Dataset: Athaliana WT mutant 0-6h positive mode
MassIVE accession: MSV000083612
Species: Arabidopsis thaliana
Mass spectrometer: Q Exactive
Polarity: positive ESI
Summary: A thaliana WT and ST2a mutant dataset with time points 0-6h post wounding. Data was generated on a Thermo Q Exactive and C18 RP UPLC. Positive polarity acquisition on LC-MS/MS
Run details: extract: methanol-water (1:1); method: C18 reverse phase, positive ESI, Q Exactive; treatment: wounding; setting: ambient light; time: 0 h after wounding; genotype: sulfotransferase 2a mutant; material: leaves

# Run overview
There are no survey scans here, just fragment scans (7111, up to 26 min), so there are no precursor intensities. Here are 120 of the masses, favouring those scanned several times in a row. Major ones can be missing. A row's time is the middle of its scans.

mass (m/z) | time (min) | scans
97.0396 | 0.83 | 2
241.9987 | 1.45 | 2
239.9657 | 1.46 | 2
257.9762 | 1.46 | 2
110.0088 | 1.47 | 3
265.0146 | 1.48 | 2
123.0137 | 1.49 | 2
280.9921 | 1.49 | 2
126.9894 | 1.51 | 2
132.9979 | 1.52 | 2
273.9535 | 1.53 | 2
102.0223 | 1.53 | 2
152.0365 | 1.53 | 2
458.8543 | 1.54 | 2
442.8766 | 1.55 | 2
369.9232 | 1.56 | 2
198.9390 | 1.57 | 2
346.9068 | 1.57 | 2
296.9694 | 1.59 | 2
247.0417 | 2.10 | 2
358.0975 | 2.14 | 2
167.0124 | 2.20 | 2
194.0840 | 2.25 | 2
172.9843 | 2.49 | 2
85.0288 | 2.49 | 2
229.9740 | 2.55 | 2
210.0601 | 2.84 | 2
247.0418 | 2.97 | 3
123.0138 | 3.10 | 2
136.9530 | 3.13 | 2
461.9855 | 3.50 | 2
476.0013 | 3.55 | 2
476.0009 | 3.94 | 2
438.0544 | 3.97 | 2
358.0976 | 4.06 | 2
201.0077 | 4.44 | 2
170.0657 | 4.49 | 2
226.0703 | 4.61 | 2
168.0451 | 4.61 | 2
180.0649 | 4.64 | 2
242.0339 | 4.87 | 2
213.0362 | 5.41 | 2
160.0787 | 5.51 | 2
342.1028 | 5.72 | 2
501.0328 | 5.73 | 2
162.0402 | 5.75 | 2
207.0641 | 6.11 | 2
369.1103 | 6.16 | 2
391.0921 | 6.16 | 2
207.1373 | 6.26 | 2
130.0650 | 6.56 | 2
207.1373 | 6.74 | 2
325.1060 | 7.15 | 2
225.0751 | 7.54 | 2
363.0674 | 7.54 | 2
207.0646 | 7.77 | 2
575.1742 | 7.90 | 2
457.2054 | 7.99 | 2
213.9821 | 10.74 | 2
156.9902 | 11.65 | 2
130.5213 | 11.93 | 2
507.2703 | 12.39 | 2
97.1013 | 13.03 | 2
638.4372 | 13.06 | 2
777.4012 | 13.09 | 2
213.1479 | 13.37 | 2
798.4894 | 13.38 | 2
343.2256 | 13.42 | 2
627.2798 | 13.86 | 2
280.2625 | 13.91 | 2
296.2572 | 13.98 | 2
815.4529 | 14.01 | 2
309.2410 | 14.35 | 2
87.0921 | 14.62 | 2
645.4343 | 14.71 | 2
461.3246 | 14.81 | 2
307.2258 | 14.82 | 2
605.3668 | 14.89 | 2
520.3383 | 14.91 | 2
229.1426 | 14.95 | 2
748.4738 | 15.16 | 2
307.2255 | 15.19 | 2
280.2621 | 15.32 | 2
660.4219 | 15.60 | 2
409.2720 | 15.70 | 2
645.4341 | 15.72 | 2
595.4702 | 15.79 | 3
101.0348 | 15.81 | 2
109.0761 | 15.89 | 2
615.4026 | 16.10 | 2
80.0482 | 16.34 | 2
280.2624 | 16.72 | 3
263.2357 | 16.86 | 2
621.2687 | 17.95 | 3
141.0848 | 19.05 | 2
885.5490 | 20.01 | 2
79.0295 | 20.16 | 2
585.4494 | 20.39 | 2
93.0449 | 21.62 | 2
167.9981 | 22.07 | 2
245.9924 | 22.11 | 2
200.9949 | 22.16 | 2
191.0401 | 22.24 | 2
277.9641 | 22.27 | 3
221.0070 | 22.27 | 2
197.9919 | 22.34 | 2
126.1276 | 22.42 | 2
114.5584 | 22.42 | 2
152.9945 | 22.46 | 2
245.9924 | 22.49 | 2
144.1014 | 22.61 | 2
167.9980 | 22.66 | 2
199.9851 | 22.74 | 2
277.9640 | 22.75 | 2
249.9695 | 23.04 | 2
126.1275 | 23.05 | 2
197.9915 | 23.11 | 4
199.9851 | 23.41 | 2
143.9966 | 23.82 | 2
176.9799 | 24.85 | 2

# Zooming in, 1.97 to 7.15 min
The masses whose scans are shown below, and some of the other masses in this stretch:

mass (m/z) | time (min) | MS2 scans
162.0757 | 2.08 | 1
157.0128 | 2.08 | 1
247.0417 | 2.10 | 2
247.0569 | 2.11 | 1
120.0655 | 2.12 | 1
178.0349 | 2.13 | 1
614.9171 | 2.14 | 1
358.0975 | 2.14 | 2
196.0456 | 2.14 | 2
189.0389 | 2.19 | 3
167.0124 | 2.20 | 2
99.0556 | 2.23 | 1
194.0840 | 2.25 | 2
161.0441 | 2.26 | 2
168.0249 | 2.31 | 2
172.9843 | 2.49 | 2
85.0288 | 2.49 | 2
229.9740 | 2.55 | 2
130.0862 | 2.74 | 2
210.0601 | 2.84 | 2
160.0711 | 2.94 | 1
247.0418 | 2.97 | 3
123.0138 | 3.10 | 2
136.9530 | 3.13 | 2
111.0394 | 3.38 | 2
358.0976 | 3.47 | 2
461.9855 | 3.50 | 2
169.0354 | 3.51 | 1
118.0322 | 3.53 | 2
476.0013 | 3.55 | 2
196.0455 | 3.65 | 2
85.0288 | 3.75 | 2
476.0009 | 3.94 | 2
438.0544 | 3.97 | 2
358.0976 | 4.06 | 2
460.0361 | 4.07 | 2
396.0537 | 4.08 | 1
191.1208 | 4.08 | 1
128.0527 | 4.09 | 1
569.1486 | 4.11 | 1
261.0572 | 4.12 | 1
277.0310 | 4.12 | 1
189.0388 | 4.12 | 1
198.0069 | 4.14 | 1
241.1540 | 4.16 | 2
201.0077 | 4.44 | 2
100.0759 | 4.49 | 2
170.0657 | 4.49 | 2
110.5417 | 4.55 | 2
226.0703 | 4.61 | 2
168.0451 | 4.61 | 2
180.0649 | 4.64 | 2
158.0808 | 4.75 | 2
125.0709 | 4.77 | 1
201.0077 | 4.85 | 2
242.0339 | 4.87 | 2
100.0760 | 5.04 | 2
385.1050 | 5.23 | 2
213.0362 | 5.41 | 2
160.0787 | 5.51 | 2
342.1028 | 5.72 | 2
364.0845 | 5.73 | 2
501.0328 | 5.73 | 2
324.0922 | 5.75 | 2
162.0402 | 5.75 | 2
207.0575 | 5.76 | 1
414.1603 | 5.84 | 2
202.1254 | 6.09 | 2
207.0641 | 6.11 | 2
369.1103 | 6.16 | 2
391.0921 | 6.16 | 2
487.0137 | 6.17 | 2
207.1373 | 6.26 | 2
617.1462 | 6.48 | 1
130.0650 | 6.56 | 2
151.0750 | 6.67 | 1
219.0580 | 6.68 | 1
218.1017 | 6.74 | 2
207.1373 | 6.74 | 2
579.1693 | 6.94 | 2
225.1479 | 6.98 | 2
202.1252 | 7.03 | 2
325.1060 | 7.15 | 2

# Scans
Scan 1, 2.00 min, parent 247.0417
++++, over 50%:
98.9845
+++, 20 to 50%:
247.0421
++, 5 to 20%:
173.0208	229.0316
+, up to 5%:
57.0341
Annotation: Ion C7H12NaO8+, likely [M+Na]+ of C7H12O8; structure open. This ion alone may not settle the call. Confidence 0.92.
Annotated peaks:
- 229.0316: C7H10NaO7+ loss of H2O
- 247.0421: C7H12NaO8+ precursor

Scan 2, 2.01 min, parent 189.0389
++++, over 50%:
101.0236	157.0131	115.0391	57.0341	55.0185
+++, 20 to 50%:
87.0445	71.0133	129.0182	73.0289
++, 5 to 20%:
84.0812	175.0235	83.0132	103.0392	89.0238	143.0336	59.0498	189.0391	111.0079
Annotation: The ion is best explained as C7H9O6+.
Annotated peaks:
- 55.0185: C3H3O+ loss of C4H6O5
- 57.0341: C3H5O+ loss of C4H4O5
- 59.0498: C3H7O+ loss of C4H2O5
- 71.0133: C3H3O2+ loss of C4H6O4
- 73.0289: C3H5O2+ loss of C4H4O4
- 83.0132: C4H3O2+ loss of C3H6O4
- 87.0445: C4H7O2+ loss of C3H2O4
- 89.0238: C3H5O3+ loss of C4H4O3
- 101.0236: C4H5O3+ loss of C3H4O3
- 103.0392: C4H7O3+ loss of C3H2O3
- 111.0079: C5H3O3+ loss of C2H6O3
- 115.0391: C5H7O3+ loss of C2H2O3
- 129.0182: C5H5O4+ loss of C2H4O2
- 143.0336: C6H7O4+ loss of CH2O2
- 157.0131: C6H5O5+ loss of CH4O
- 175.0235: C6H7O6+ loss of CH2
- 189.0391: C7H9O6+ precursor

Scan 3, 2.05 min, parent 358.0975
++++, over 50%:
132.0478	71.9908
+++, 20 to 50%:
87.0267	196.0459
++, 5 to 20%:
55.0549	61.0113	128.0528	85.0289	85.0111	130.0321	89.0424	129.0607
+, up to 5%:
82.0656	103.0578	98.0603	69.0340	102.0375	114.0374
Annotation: C12H23NO7S2, [M+H]+: OCC1OC(SC(CCCCS(C)=O)=NO)C(O)C(O)C1O or an isomer (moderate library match).
Annotated peaks:
- 61.0113: C2H5S+
- 85.0111: C4H5S+
- 87.0267: C4H7S+
- 98.0603: C5H8NO+
- 102.0375: C4H8NS+
- 103.0578: C5H11S+
- 128.0528: C6H10NS+
- 130.0321: C5H8NOS+
- 132.0478: C5H10NOS+

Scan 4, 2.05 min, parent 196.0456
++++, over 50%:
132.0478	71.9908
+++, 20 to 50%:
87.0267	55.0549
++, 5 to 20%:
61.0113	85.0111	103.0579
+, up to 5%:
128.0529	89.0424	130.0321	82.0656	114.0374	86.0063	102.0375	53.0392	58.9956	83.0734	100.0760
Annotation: Ion C6H14NO2S2+, likely [M+H]+ of C6H13NO2S2; structure open. Confidence 0.99.
Annotated peaks:
- 55.0549: C4H7+ loss of C2H7NO2S2
- 61.0113: C2H5S+ loss of C4H9NO2S
- 71.9908: C2H2NS+
- 85.0111: C4H5S+
- 87.0267: C4H7S+ loss of C2H7NO2S
- 89.0424: C4H9S+ loss of C2H5NO2S
- 103.0579: C5H11S+ loss of CH3NO2S
- 128.0529: C6H10NS+
- 130.0321: C5H8NOS+
- 132.0478: C5H10NOS+ loss of CH4OS

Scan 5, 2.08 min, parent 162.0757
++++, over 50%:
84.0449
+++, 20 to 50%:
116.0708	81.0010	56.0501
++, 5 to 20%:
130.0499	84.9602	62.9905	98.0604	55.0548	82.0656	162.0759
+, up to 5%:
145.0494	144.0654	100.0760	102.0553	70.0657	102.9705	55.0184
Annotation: Ion C6H12NO4+, likely [M+H]+ of C6H11NO4; structure open. Confidence 0.99. Likely class: Carboxylic acids and derivatives.
Possible structures for C6H11NO4 [M+H]+ (probability):
- Glutamic acid gamma methyl ester, COC(=O)CCC(N)C(=O)O (0.36)
- Aminoadipate, NC(CCCC(=O)O)C(=O)O (0.11)
- other (0.53)
Annotated peaks:
- 55.0548: C4H7+ loss of C2H5NO4
- 56.0501: C3H6N+ loss of C3H6O4
- 82.0656: C5H8N+ loss of CH4O4
- 84.0449: C4H6NO+ loss of C2H6O3
- 98.0604: C5H8NO+ loss of CH2O2 + H2O
- 116.0708: C5H10NO2+ loss of CH2O2
- 130.0499: C5H8NO3+ loss of CH4O
- 144.0654: C6H10NO3+ loss of H2O
- 145.0494: C6H9O4+ loss of NH3
- 162.0759: C6H12NO4+ precursor

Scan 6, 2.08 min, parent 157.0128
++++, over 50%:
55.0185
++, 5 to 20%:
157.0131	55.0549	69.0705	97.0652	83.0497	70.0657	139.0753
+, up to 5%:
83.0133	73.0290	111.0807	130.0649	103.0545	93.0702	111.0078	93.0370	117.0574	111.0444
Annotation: Ion formula C6H5O5+; adduct and structure open. May be an in-source fragment. Confidence 0.97.
Annotated peaks:
- 55.0185: C3H3O+ loss of C3H2O4
- 73.0290: C3H5O2+ loss of C3O3
- 83.0133: C4H3O2+ loss of C2H2O3
- 157.0131: C6H5O5+ precursor

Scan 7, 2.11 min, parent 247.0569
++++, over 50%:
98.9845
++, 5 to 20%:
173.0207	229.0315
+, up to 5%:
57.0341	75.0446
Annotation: Ion C6H16O8P+, likely [M+H]+ of C6H15O8P; structure open. Confidence 0.99.
Possible structures for C6H15O8P [M+H]+ (probability):
- glycero-3-phospho-(1'-glycerol), O=P(O)(OCC(O)CO)OCC(O)CO (0.60)
- O=P(O)(OCC(O)CO)OC(CO)CO (0.04)
- other (0.36)
Annotated peaks:
- 98.9845: H4O4P+ loss of C6H12O4
- 173.0207: C3H10O6P+ loss of C3H6O2

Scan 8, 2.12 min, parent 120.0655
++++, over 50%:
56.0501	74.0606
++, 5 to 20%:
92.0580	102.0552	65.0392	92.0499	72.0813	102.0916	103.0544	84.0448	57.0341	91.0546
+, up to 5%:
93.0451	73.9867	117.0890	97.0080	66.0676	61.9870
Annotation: Ion C4H10NO3+, likely [M+H]+ of C4H9NO3; structure open. Confidence 0.96. Likely class: Carboxylic acids and derivatives.
Possible structures for C4H9NO3 [M+H]+ (probability):
- threonine, CC(O)C(N)C(=O)O (0.11)
- other (0.89)
Annotated peaks:
- 56.0501: C3H6N+ loss of CH2O2 + H2O
- 57.0341: C3H5O+ loss of CH5NO2
- 74.0606: C3H8NO+ loss of CH2O2
- 84.0448: C4H6NO+ loss of 2 H2O
- 102.0552: C4H8NO2+ loss of H2O

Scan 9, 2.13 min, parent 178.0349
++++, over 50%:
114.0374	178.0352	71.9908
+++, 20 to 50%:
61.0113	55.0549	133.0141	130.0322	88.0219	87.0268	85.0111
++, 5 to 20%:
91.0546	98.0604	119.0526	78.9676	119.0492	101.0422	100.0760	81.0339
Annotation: Ion formula C6H12NOS2+; adduct and structure open. Confidence 1.00.
Possible structures for C6H11NOS2 [M+H]+ (probability):
- sulforaphane, C[S+]([O-])CCCCN=C=S (0.10)
- other (0.90)
Annotated peaks:
- 55.0549: C4H7+ loss of C2H5NOS2
- 61.0113: C2H5S+ loss of C4H7NOS
- 71.9908: C2H2NS+ loss of C4H10OS
- 78.9676: CH3S2+ loss of C5H9NO
- 81.0339: C5H5O+
- 85.0111: C4H5S+ loss of C2H7NOS
- 87.0268: C4H7S+ loss of C2H5NOS
- 88.0219: C3H6NS+ loss of C3H6OS
- 98.0604: C5H8NO+ loss of CH4S2
- 100.0760: C5H10NO+ loss of CH2S2
- 101.0422: C5H9S+ loss of CH3NOS
- 114.0374: C5H8NS+ loss of CH4OS
- 119.0526: C5H11OS+ loss of CHNS
- 130.0322: C5H8NOS+ loss of CH4S
- 133.0141: C5H9S2+ loss of CH3NO
- 178.0352: C6H12NOS2+ precursor

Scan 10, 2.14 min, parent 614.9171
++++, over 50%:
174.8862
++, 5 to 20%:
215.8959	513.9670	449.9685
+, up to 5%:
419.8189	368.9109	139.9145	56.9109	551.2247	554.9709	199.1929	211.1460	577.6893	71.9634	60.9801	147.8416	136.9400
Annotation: Likely inorganic or metal-containing ion. Confidence 0.80.

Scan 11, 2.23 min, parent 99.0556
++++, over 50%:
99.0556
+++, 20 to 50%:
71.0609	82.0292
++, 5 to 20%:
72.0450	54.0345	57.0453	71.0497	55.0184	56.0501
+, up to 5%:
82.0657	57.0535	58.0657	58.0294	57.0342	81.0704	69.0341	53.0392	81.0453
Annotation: Ion C4H7N2O+, likely [M+H]+ of C4H6N2O; structure open. Confidence 0.90.
Annotated peaks:
- 54.0345: C3H4N+ loss of CH3NO
- 55.0184: C3H3O+ loss of CH4N2
- 56.0501: C3H6N+ loss of HNCO
- 57.0342: C3H5O+ loss of CH2N2
- 57.0453: C2H5N2+ loss of C2H2O
- 58.0294: C2H4NO+ loss of C2H3N
- 71.0609: C3H7N2+ loss of CO
- 72.0450: C3H6NO+ loss of HCN
- 82.0292: C4H4NO+ loss of NH3
- 99.0556: C4H7N2O+ precursor

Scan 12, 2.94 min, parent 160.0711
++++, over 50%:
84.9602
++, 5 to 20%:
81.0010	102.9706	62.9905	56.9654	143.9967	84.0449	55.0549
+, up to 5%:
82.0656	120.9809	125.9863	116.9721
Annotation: Low-mass fragments fit 84.0449 C4H6NO+.

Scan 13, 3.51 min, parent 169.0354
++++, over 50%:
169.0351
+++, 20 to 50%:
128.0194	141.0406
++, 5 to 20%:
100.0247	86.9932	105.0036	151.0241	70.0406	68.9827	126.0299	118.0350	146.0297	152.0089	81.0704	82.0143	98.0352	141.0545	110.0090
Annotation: Ion formula C5H5N4O3+; adduct and structure open.

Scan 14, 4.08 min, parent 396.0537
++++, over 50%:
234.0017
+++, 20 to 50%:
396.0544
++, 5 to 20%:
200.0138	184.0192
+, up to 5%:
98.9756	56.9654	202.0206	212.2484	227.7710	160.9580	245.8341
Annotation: Ion C12H23KNO7S2+, likely [M+K]+ of C12H23NO7S2; structure open. Confidence 0.87. Likely class: Organooxygen compounds. This ion alone may not settle the call.
Annotated peaks:
- 98.9756: H3O4S+
- 184.0192: C6H11KNOS+
- 200.0138: C6H11KNO2S+ loss of C6H12O5S
- 396.0544: C12H23KNO7S2+ precursor

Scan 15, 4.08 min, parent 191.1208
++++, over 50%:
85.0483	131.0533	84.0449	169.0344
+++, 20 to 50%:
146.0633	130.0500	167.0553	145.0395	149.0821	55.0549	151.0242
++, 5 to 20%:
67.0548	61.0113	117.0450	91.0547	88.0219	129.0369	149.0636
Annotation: Neutral losses: C2H7N to 146.0633. Low-mass fragments fit 55.0549 C4H7+.

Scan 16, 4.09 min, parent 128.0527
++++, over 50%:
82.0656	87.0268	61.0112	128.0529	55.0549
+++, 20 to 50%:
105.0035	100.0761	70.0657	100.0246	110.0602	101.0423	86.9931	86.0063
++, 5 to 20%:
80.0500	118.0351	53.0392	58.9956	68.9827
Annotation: Best ion formula, uncertain: C6H10NS+. Confidence 0.56.
Annotated peaks:
- 53.0392: C4H5+ loss of C2H5NS
- 55.0549: C4H7+ loss of C2H3NS
- 58.9956: C2H3S+ loss of C4H7N
- 61.0112: C2H5S+ loss of C4H5N
- 70.0657: C4H8N+ loss of C2H2S
- 80.0500: C5H6N+ loss of CH4S
- 82.0656: C5H8N+ loss of CH2S
- 86.0063: C3H4NS+ loss of C3H6
- 87.0268: C4H7S+ loss of C2H3N
- 101.0423: C5H9S+ loss of HCN
- 128.0529: C6H10NS+ precursor

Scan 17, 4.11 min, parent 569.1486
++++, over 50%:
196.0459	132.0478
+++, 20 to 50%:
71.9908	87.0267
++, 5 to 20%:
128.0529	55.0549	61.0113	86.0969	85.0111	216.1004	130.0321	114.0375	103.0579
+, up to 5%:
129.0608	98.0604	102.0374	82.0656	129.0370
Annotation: Low-mass fragments fit 86.0969 C5H12N+, 55.0549 C4H7+.

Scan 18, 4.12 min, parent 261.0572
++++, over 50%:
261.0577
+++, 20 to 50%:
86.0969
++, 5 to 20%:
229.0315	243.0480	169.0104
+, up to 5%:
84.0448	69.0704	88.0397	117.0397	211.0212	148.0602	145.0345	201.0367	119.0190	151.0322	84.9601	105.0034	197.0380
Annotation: Neutral losses: H2O to 243.0480, CH4O to 229.0315.

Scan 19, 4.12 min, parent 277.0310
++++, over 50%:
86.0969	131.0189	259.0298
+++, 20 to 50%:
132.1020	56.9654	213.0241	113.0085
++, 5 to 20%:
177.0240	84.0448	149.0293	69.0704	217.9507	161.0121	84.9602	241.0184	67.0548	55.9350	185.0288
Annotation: Low-mass fragments fit 69.0704 C5H9+, 67.0548 C5H7+.

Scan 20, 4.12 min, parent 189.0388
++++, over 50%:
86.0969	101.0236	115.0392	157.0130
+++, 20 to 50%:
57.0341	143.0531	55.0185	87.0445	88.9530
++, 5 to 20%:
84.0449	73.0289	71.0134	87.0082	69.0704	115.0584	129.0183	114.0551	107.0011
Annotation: Neutral losses: CH4O to 157.0130, C2H4O2 to 129.0183, C2H2O3 to 115.0392. Low-mass fragments fit 115.0392 C5H7O3+, 101.0236 C4H5O3+, 87.0445 C4H7O2+, 87.0082 C3H3O3+, 84.0449 C4H6NO+, 73.0289 C3H5O2+, 71.0134 C3H3O2+, 57.0341 C3H5O+, 55.0185 C3H3O+. Commonly read as 84.0449 (glutamate or glutamine fragment), though other structures fit.

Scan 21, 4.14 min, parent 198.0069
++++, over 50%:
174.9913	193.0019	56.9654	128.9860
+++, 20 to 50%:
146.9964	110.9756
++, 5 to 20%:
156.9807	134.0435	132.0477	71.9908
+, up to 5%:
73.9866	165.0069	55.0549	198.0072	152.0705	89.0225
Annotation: Likely calcium adduct ion: CaC6H8NO4+. Confidence 0.94.

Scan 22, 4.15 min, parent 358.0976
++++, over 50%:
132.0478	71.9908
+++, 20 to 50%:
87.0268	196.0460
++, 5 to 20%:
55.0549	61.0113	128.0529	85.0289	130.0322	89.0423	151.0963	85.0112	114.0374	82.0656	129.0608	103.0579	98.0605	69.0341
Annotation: Appears at about the same time as scan 14, and the two masses fit one molecule, C12H23NO7S2, as [M+K]+ there and [M+H]+ here. [M+H]+ of C12H23NO7S2; a weak lead is CS(=O)CCCCC(=NO)SC1OC(CO)C(O)C(O)C1O or something close to it. Confidence 0.55.
Possible structures for C12H23NO7S2 [M+H]+ (probability):
- CS(=O)CCCCC(=NO)SC1OC(CO)C(O)C(O)C1O (0.41)
- other (0.59)
Annotated peaks:
- 55.0549: C4H7+
- 61.0113: C2H5S+
- 69.0341: C4H5O+
- 71.9908: C2H2NS+
- 82.0656: C5H8N+
- 85.0112: C4H5S+
- 85.0289: C4H5O2+
- 87.0268: C4H7S+
- 89.0423: C4H9S+
- 98.0605: C5H8NO+
- 103.0579: C5H11S+
- 114.0374: C5H8NS+
- 128.0529: C6H10NS+
- 130.0322: C5H8NOS+
- 132.0478: C5H10NOS+
- 151.0963: C6H15O4+

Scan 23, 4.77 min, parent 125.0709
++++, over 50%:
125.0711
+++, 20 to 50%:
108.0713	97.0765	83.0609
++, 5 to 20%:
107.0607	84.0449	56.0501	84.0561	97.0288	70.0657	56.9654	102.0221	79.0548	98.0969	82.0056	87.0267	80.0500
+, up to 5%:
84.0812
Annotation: Ion formula C6H9N2O+; adduct and structure open. This scan alone may not settle the call. Confidence 0.92.
Annotated peaks:
- 56.0501: C3H6N+ loss of C3H3NO
- 70.0657: C4H8N+ loss of C2HNO
- 80.0500: C5H6N+ loss of CH3NO
- 83.0609: C4H7N2+ loss of C2H2O
- 84.0449: C4H6NO+ loss of C2H3N
- 97.0765: C5H9N2+ loss of CO
- 107.0607: C6H7N2+ loss of H2O
- 125.0711: C6H9N2O+ precursor

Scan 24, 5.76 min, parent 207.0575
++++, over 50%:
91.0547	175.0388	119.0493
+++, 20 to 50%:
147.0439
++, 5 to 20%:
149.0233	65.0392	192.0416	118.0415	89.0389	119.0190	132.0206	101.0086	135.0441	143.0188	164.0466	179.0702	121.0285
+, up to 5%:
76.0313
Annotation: Low-mass fragments fit 91.0547 C7H7+, 89.0389 C7H5+, 65.0392 C5H5+. Commonly read as 91.0547 (benzyl or tropylium), though other structures fit.

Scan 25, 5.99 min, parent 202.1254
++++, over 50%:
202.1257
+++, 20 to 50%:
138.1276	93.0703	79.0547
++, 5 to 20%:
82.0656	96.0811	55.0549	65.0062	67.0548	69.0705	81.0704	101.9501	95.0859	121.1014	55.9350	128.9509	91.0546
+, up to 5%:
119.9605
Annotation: [M+H]+ of C10H19NOS; best candidate, uncertain: 9-methanesulfinylnonanenitrile, C[S+]([O-])CCCCCCCCC#N. Confidence 0.66. Likely class: Sulfoxides.
Possible structures for C10H19NOS [M+H]+ (probability):
- 9-methanesulfinylnonanenitrile, C[S+]([O-])CCCCCCCCC#N (0.66)
- other (0.34)
Annotated peaks:
- 55.0549: C4H7+ loss of C6H13NOS
- 65.0062: CH5OS+ loss of C9H15N
- 67.0548: C5H7+ loss of C5H13NOS
- 69.0705: C5H9+ loss of C5H11NOS
- 79.0547: C6H7+
- 81.0704: C6H9+ loss of C4H11NOS
- 82.0656: C5H8N+ loss of C5H12OS
- 91.0546: C7H7+
- 93.0703: C7H9+
- 95.0859: C7H11+ loss of C3H9NOS
- 96.0811: C6H10N+ loss of C4H10OS
- 121.1014: C9H13+
- 138.1276: C9H16N+ loss of CH4OS
- 202.1257: C10H20NOS+ precursor

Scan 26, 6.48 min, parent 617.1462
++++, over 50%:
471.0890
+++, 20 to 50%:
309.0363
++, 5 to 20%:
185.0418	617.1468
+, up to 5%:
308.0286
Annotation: Ion formula C27H30NaO15+; adduct and structure open.

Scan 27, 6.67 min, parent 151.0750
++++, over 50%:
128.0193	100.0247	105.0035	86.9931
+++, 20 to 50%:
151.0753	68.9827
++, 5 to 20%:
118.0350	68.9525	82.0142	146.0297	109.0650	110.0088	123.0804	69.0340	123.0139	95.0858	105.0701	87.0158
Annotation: Best ion formula, uncertain: C9H11O2+. Much of the strong signal is not assigned to this ion.

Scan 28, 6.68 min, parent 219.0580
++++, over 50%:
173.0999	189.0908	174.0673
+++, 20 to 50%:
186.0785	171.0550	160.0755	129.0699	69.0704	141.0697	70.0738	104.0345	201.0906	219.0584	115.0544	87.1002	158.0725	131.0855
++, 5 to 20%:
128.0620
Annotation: Ion C11H11N2OS+, likely [M+H]+ of C11H10N2OS; structure open.

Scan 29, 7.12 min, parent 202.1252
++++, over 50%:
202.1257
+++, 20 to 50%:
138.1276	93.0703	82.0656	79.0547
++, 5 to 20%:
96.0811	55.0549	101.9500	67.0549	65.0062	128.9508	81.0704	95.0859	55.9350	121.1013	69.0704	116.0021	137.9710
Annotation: [M+H]+ of C10H19NOS; best candidate, uncertain: 9-methanesulfinylnonanenitrile, C[S+]([O-])CCCCCCCCC#N. Confidence 0.66. Likely class: Sulfoxides.
Possible structures for C10H19NOS [M+H]+ (probability):
- 9-methanesulfinylnonanenitrile, C[S+]([O-])CCCCCCCCC#N (0.66)
- other (0.34)
Annotated peaks:
- 55.0549: C4H7+ loss of C6H13NOS
- 65.0062: CH5OS+ loss of C9H15N
- 67.0549: C5H7+ loss of C5H13NOS
- 69.0704: C5H9+ loss of C5H11NOS
- 79.0547: C6H7+
- 81.0704: C6H9+ loss of C4H11NOS
- 82.0656: C5H8N+ loss of C5H12OS
- 93.0703: C7H9+
- 95.0859: C7H11+ loss of C3H9NOS
- 96.0811: C6H10N+ loss of C4H10OS
- 121.1013: C9H13+
- 138.1276: C9H16N+ loss of CH4OS
- 202.1257: C10H20NOS+ precursor

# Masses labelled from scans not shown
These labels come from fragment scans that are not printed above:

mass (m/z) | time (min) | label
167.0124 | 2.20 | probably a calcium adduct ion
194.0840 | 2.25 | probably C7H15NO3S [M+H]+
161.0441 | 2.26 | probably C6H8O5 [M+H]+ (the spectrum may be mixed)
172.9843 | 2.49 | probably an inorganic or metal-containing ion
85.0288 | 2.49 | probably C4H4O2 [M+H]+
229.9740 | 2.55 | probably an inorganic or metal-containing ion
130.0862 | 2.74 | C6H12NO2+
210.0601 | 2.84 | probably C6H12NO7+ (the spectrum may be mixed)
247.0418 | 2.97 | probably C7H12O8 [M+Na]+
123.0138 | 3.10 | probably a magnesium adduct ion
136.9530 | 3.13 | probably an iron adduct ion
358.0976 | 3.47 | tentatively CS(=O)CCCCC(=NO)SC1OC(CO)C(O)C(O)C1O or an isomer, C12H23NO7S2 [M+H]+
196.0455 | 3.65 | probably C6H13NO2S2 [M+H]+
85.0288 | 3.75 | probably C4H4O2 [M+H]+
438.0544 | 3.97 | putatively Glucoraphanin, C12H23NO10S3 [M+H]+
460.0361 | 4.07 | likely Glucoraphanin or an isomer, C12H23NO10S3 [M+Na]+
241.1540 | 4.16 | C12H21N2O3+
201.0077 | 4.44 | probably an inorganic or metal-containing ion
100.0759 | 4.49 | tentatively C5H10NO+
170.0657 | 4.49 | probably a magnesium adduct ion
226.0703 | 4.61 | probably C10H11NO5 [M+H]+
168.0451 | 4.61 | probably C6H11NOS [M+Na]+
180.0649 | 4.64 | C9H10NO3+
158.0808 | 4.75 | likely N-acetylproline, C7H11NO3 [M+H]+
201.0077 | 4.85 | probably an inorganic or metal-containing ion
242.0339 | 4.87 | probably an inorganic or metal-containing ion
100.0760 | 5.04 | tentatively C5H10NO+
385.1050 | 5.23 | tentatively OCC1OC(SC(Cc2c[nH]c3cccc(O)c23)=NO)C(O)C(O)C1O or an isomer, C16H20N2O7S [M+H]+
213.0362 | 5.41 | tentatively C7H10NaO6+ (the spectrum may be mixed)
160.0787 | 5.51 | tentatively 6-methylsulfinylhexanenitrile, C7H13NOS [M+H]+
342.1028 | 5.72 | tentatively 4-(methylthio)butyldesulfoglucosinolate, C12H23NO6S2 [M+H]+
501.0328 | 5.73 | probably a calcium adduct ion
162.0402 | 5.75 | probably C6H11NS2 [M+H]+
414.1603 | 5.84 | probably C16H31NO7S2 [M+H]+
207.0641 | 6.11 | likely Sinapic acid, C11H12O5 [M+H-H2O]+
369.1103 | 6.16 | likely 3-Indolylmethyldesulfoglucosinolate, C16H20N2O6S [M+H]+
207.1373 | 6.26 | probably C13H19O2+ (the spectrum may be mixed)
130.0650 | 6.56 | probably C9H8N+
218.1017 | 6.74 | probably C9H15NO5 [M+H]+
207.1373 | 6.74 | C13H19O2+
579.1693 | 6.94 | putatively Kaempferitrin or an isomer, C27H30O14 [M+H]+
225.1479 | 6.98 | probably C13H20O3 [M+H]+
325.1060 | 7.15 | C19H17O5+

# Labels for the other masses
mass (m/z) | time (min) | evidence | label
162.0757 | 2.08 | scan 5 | probably C6H11NO4 [M+H]+
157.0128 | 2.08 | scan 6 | probably C6H5O5+
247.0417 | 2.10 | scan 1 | probably C7H12O8 [M+Na]+
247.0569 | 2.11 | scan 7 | probably C6H15O8P [M+H]+
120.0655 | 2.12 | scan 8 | probably C4H9NO3 [M+H]+
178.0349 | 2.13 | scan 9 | C6H12NOS2+
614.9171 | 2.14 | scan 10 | probably an inorganic or metal-containing ion
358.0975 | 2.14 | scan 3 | tentatively CS(=O)CCCCC(=NO)SC1OC(CO)C(O)C(O)C1O or an isomer, C12H23NO7S2 [M+H]+
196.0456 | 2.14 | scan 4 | probably C6H13NO2S2 [M+H]+
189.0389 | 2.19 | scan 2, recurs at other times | C7H9O6+ (perhaps background, or a peak's tail)
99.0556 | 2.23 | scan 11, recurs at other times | probably C4H6N2O [M+H]+ (perhaps background, or a peak's tail)
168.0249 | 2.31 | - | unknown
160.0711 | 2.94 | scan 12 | unknown
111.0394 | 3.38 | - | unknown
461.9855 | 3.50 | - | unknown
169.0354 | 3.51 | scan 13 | probably C5H5N4O3+
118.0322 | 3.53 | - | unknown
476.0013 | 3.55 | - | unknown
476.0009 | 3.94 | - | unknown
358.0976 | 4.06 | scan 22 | tentatively CS(=O)CCCCC(=NO)SC1OC(CO)C(O)C(O)C1O or an isomer, C12H23NO7S2 [M+H]+
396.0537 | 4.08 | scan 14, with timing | probably [M+K]+ of the molecule that gives 358.0976 (tentatively CS(=O)CCCCC(=NO)SC1OC(CO)C(O)C(O)C1O or an isomer)
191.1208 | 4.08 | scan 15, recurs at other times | unknown (perhaps background, or a peak's tail)
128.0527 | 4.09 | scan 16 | tentatively C6H10NS+
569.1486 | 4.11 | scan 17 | unknown
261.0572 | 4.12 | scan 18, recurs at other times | unknown (perhaps background, or a peak's tail)
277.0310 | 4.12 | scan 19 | unknown
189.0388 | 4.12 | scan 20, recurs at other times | unknown (perhaps background, or a peak's tail)
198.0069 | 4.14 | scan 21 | probably a calcium adduct ion
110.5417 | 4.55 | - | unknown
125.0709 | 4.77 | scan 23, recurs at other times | probably C6H9N2O+ (perhaps background, or a peak's tail)
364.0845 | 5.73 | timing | probably [M+Na]+ of the molecule that gives 342.1028 (tentatively 4-(methylthio)butyldesulfoglucosinolate)
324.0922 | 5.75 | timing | probably [M+H-H2O]+ of the molecule that gives 342.1028 (tentatively 4-(methylthio)butyldesulfoglucosinolate)
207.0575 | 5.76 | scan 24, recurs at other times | unknown (perhaps background, or a peak's tail)
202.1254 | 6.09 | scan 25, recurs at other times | tentatively 9-methanesulfinylnonanenitrile, C10H19NOS [M+H]+ (perhaps background, or a peak's tail)
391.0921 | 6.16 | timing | probably [M+Na]+ of the molecule that gives 369.1103 (likely 3-Indolylmethyldesulfoglucosinolate)
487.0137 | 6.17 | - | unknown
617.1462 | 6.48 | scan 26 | probably C27H30NaO15+
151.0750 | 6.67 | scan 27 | tentatively C9H11O2+ (the spectrum may be mixed)
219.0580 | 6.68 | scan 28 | probably C11H10N2OS [M+H]+
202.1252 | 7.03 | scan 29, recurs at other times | tentatively 9-methanesulfinylnonanenitrile, C10H19NOS [M+H]+ (perhaps background, or a peak's tail)

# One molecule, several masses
- At 4.06 min, 2 masses probably come from one molecule, tentatively CS(=O)CCCCC(=NO)SC1OC(CO)C(O)C(O)C1O or an isomer (C12H23NO7S2): 358.0976 [M+H]+ and 396.0537 [M+K]+.
- At 5.72 min, 3 masses probably come from one molecule, tentatively 4-(methylthio)butyldesulfoglucosinolate (C12H23NO6S2): 342.1028 [M+H]+, 364.0845 [M+Na]+ and 324.0922 [M+H-H2O]+.
- At 6.16 min, 2 masses probably come from one molecule, likely 3-Indolylmethyldesulfoglucosinolate (C16H20N2O6S): 369.1103 [M+H]+ and 391.0921 [M+Na]+.